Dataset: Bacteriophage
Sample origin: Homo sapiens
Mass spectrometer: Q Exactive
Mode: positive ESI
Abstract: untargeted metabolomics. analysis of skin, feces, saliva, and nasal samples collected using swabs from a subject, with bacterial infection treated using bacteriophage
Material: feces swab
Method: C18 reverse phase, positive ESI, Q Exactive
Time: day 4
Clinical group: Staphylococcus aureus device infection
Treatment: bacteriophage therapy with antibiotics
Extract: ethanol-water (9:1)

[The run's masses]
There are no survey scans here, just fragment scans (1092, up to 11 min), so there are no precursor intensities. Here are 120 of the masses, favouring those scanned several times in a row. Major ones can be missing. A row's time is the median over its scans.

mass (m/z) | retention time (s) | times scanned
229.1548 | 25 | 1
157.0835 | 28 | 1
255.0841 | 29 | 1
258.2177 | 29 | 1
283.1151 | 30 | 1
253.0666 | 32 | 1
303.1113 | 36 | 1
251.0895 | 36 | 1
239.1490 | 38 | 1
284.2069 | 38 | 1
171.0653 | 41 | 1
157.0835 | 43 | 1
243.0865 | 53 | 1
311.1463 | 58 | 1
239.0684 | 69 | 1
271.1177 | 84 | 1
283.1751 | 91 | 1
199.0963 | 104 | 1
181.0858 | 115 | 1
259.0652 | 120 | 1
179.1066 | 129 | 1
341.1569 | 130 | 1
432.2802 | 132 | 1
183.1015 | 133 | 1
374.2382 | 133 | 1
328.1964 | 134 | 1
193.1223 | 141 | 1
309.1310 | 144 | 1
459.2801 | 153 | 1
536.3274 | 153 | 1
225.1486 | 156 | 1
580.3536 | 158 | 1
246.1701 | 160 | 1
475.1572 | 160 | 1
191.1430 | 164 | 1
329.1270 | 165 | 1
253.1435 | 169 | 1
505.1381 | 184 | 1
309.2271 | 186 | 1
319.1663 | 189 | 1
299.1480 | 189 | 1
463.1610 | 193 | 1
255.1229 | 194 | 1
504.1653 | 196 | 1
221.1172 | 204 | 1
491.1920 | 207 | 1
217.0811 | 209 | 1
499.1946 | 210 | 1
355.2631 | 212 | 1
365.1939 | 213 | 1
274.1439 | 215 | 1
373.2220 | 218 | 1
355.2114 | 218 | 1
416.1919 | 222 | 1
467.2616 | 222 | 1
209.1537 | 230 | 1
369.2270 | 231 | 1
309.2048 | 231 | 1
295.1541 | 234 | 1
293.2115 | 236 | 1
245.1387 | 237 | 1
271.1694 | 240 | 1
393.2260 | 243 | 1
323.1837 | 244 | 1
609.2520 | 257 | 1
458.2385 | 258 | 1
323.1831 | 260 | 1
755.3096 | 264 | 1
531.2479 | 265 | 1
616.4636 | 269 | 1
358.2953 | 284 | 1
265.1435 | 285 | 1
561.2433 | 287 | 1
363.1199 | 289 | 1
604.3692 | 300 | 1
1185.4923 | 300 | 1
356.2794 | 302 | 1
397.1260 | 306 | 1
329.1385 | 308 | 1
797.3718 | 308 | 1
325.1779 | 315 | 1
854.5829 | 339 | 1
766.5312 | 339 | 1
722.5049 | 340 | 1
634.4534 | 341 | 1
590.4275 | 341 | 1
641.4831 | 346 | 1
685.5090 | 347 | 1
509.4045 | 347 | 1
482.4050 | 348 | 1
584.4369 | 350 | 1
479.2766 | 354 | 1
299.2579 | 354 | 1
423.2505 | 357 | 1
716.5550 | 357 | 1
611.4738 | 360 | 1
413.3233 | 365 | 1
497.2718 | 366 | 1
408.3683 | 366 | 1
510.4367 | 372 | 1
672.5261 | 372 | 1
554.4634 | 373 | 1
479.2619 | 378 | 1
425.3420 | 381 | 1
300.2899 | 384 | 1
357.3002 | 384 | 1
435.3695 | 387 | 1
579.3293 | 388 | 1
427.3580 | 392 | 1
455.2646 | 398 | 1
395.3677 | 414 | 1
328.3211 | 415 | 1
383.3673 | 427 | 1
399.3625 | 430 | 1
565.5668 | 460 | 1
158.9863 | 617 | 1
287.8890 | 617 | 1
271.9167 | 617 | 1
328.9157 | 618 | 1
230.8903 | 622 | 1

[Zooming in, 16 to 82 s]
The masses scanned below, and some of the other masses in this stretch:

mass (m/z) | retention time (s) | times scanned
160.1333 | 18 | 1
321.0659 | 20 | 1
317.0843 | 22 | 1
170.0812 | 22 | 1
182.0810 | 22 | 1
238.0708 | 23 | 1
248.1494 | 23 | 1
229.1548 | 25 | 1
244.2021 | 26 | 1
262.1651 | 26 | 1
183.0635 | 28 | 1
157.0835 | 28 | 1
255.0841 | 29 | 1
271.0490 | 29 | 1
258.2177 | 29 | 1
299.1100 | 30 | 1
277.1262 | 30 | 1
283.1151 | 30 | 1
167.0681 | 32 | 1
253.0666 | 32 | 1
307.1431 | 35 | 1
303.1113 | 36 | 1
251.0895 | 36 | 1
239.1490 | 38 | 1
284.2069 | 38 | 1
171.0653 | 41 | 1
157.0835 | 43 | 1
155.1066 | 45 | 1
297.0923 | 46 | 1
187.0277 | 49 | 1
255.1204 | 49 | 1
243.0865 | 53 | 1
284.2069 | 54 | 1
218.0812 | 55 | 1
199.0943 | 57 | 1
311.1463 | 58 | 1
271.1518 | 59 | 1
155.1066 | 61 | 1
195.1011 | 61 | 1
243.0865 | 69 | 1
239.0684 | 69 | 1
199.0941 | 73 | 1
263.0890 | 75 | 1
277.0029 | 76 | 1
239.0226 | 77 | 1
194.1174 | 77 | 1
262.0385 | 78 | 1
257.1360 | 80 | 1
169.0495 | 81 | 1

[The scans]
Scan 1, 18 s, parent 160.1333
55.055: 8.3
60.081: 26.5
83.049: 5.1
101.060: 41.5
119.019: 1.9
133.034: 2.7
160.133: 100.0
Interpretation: Composition C8H18NO2+; not identified further.
Assigned peaks:
- 55.055: C4H7+ (loss of C4H11NO2)
- 60.081: C3H10N+ (loss of C5H8O2)
- 83.049: C5H7O+
- 101.060: C5H9O2+ (loss of C3H9N)
- 160.133: C8H18NO2+ (precursor)

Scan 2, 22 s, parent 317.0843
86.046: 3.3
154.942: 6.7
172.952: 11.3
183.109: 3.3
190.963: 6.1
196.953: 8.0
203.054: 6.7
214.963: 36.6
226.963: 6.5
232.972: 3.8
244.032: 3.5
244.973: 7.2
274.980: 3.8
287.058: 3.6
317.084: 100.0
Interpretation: Tentative composition C11H18NaO9+. This ion alone may not settle the call.

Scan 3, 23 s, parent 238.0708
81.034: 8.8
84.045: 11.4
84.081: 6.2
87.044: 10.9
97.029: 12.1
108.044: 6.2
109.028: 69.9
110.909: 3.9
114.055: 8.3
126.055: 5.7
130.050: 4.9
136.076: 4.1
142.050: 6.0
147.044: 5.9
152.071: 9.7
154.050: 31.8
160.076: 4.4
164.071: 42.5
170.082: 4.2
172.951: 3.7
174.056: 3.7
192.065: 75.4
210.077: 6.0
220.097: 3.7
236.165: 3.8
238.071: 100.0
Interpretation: Composition C11H12NO5+; not identified further. Likely class: Carboxylic acids and derivatives.
Assigned peaks:
- 81.034: C5H5O+ (loss of C6H7NO4)
- 84.045: C4H6NO+ (loss of C7H6O4)
- 87.044: C4H7O2+ (loss of C7H5NO3)
- 97.029: C5H5O2+ (loss of C6H7NO3)
- 108.044: C6H6NO+ (loss of C5H6O4)
- 109.028: C6H5O2+ (loss of C5H7NO3)
- 114.055: C5H8NO2+ (loss of C6H4O3)
- 126.055: C6H8NO2+ (loss of C5H4O3)
- 130.050: C5H8NO3+ (loss of C6H4O2)
- 136.076: C8H10NO+ (loss of C3H2O4)
- 142.050: C6H8NO3+ (loss of C5H4O2)
- 147.044: C9H7O2+ (loss of C2H5NO3)
- 152.071: C8H10NO2+ (loss of C3H2O3)
- 154.050: C7H8NO3+ (loss of C4H4O2)
- 160.076: C10H10NO+ (loss of CH2O4)
- 164.071: C9H10NO2+ (loss of C2H2O3)
- 192.065: C10H10NO3+ (loss of CH2O2)
- 210.077: C10H12NO4+ (loss of CO)
- 238.071: C11H12NO5+ (precursor)
Chance of each structure for C11H11NO5 [M+H]+:
- 0.12 O=C(CN1C(=O)CCC1C(=O)O)c1ccco1
- 0.09 O=Cc1ccc(CN2C(=O)CCC2C(=O)O)o1 (in silico)
- 0.79 something else

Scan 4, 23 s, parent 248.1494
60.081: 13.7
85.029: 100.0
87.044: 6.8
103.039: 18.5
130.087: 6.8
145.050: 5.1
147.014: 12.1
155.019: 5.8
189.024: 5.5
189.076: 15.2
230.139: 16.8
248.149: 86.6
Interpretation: acylcarnitine; CAR 4:0;O; C11H21NO5; [M+H]+.
Assigned peaks:
- 60.081: C3H10N+ (loss of C8H12O5)
- 85.029: C4H5O2+ (loss of C7H17NO3)
- 87.044: C4H7O2+ (loss of C7H15NO3)
- 103.039: C4H7O3+ (loss of C7H15NO2)
- 130.087: C6H12NO2+ (loss of C5H10O3)
- 145.050: C6H9O4+ (loss of C5H13NO)
- 189.076: C8H13O5+ (loss of C3H9N)
- 230.139: C11H20NO4+ (loss of H2O)
- 248.149: C11H22NO5+ (precursor)

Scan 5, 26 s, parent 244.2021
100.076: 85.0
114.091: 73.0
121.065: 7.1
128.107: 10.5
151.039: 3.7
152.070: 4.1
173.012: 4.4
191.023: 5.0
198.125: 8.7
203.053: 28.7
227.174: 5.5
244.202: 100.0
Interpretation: Composition C12H26N3O2+; not identified further. Likely class: Carboxylic acids and derivatives.
Assigned peaks:
- 100.076: C5H10NO+ (loss of C7H16N2O)
- 114.091: C6H12NO+ (loss of C6H14N2O)
- 121.065: C8H9O+
- 128.107: C7H14NO+ (loss of C5H12N2O)
- 244.202: C12H26N3O2+ (precursor)

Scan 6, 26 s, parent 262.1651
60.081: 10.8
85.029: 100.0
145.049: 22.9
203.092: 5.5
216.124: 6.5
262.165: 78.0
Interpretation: Lipid: CAR 5:0;O (C12H23NO5, [M+H]+).
Assigned peaks:
- 60.081: C3H10N+
- 85.029: C4H5O2+ (loss of C8H19NO3)
- 145.049: C6H9O4+ (loss of C6H15NO)
- 203.092: C9H15O5+ (loss of C3H9N)
- 216.124: C10H18NO4+ (loss of C2H6O)
- 262.165: C12H24NO5+ (precursor)

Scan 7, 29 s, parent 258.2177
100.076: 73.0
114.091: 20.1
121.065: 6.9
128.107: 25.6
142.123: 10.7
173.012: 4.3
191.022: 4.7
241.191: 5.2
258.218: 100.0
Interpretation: Ion C13H28N3O2+, likely [M+H]+ of C13H27N3O2; structure open.
Assigned peaks:
- 100.076: C5H10NO+ (loss of C8H18N2O)
- 114.091: C6H12NO+ (loss of C7H16N2O)
- 121.065: C8H9O+
- 128.107: C7H14NO+ (loss of C6H14N2O)
- 142.123: C8H16NO+ (loss of C5H12N2O)
- 241.191: C13H25N2O2+ (loss of NH3)
- 258.218: C13H28N3O2+ (precursor)
Chance of each structure for C13H27N3O2 [M+H]+:
- 0.12 CCCC(=O)NCCCCNCCCNC(C)=O (in silico)
- 0.07 CCCC(=O)NCCCNCCCCNC(C)=O (in silico)
- 0.81 something else

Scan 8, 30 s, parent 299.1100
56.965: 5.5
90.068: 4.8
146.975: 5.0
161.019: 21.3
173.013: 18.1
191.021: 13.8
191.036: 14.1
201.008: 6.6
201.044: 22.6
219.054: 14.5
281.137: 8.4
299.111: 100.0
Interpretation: Tentative composition C12H20NaO7+. This ion alone may not settle the call.

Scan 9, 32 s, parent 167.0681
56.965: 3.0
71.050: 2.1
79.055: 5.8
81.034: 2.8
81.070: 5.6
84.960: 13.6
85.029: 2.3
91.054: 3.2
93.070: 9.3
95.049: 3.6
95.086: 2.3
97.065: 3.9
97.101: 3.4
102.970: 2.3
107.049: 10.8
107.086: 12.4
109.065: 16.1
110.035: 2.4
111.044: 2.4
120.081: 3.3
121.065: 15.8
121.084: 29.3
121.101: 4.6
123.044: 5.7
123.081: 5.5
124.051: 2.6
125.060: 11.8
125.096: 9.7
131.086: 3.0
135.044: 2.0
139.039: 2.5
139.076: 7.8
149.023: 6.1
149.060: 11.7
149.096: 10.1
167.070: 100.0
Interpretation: Fragments with one fitting formula: 125.060 C7H9O2+, 124.051 C5H6N3O+, 123.044 C7H7O2+, 111.044 C6H7O2+, 110.035 C4H4N3O+, 97.065 C6H9O+, 95.086 C7H11+, 95.049 C6H7O+, 85.029 C4H5O2+, 81.070 C6H9+, 71.050 C4H7O+. No confident formula. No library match.

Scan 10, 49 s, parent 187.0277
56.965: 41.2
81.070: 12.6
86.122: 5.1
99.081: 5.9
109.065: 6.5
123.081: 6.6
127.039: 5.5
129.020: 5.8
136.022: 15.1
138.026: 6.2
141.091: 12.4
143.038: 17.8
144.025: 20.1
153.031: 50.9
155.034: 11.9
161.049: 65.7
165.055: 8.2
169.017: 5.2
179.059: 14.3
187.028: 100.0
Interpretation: Losses from the precursor: CO2 to 143.038. Fragments with one fitting formula: 127.039 C6H7O3+, 109.065 C7H9O+. No confident formula. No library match.

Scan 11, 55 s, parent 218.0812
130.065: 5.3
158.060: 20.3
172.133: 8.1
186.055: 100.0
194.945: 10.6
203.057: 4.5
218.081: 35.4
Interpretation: Ion C12H12NO3+, likely [M+H]+ of C12H11NO3; structure open.
Assigned peaks:
- 130.065: C9H8N+ (loss of C3H4O3)
- 158.060: C10H8NO+ (loss of C2H4O2)
- 186.055: C11H8NO2+ (loss of CH4O)
- 218.081: C12H12NO3+ (precursor)

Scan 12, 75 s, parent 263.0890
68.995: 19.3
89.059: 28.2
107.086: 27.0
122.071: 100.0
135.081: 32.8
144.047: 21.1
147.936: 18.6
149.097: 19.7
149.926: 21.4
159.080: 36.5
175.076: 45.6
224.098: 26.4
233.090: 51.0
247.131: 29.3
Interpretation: Tentative composition C12H16NaO5+. This ion alone may not settle the call.
Assigned peaks:
- 68.995: CH2NaO2+ (loss of C11H14O3)
- 89.059: C4H9O2+ (loss of C8H7NaO3)
- 107.086: C8H11+ (loss of C4H5NaO5)
- 135.081: C9H11O+ (loss of C3H5NaO4)
- 159.080: C11H11O+
- 175.076: C11H11O2+

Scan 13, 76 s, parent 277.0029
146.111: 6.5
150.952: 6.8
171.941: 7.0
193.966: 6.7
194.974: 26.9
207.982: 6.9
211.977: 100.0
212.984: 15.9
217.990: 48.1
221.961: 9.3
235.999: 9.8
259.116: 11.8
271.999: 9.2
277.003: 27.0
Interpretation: Reads as inorganic or metal-containing ion.

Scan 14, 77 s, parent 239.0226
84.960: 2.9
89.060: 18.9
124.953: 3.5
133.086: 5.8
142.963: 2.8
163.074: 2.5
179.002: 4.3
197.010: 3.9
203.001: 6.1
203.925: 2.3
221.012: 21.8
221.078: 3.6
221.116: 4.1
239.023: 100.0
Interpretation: Losses from the precursor: H2O to 221.012, 2 H2O to 203.001, C2H4O2 to 179.002. Fragments with one fitting formula: 89.060 C4H9O2+. Possible markers: 89.060 (polyethylene glycol unit). No confident formula. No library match.

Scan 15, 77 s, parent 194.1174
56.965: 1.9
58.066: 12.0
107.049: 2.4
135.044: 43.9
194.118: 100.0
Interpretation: Ion C11H16NO2+, likely [M]+ of C11H16NO2; structure open.
Assigned peaks:
- 58.066: C3H8N+ (loss of C8H8O2)
- 107.049: C7H7O+ (loss of C4H9NO)
- 135.044: C8H7O2+ (loss of C3H9N)
- 194.118: C11H16NO2+ (precursor)
Chance of each structure for C11H16NO2 [M]+:
- 0.51 (4-carboxyphenyl)methyl-trimethylazanium, C[N+](C)(C)Cc1ccc(C(=O)O)cc1
- 0.06 (3-carboxyphenyl)methyl-trimethylazanium, C[N+](C)(C)Cc1cccc(C(=O)O)c1
- 0.43 something else

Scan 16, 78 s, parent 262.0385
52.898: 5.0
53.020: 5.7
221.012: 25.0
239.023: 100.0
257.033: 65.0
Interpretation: Reads as metal adduct ion.

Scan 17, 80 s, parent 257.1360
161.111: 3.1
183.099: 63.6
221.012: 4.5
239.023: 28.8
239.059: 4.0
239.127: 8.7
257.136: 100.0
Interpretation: Composition C11H22NaO5+; not identified further. This scan alone may not settle the call.
Assigned peaks:
- 183.099: C8H16NaO3+ (loss of C3H6O2)
- 257.136: C11H22NaO5+ (precursor)
Chance of each structure for C11H22O5 [M+Na]+:
- 0.13 Xylarioic acid B, CCC(C)C(O)C(C)(O)C(O)C(C)C(=O)O
- 0.09 Methyl 3,7,9-trihydroxydecanoate, COC(=O)CC(O)CCCC(O)CC(C)O
- 0.78 something else

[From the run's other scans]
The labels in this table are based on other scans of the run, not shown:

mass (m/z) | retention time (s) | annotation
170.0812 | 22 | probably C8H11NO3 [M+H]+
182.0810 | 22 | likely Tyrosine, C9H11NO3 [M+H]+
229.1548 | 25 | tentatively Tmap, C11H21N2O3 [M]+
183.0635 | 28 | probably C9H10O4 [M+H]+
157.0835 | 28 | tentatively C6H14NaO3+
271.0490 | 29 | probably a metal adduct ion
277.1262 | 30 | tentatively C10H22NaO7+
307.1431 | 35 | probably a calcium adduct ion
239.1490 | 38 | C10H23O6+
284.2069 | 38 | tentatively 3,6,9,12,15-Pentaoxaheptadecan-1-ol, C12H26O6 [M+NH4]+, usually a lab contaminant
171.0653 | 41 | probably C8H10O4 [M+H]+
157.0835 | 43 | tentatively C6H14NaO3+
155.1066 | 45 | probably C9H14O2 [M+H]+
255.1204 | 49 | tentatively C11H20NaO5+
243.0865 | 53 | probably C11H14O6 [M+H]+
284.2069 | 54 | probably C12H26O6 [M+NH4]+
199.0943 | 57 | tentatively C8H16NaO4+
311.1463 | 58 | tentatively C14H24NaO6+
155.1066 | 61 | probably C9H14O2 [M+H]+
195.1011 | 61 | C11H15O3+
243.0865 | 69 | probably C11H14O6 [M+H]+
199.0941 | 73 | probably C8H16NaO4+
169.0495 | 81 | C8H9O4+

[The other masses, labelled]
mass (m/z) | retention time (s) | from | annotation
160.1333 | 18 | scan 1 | C8H18NO2+
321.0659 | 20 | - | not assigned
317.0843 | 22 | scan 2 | tentatively C11H18NaO9+
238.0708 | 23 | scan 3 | C11H12NO5+
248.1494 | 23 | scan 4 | CAR 4:0;O, C11H21NO5 [M+H]+
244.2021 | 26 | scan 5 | C12H26N3O2+
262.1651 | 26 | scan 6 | CAR 5:0;O, C12H23NO5 [M+H]+
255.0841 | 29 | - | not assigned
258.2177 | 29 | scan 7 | probably C13H27N3O2 [M+H]+
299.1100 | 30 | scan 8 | tentatively C12H20NaO7+
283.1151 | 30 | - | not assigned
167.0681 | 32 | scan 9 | not assigned
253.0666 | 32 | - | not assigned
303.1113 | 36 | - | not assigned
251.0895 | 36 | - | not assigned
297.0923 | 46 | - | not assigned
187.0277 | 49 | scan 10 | not assigned
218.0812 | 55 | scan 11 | probably C12H11NO3 [M+H]+
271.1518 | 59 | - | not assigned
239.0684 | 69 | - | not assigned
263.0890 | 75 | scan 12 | tentatively C12H16NaO5+
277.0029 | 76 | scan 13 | probably an inorganic or metal-containing ion
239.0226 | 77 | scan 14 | not assigned
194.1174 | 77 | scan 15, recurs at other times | probably C11H16NO2 [M]+ (perhaps background, or a peak's tail)
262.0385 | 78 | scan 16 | probably a metal adduct ion
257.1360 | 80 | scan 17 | probably C11H22NaO5+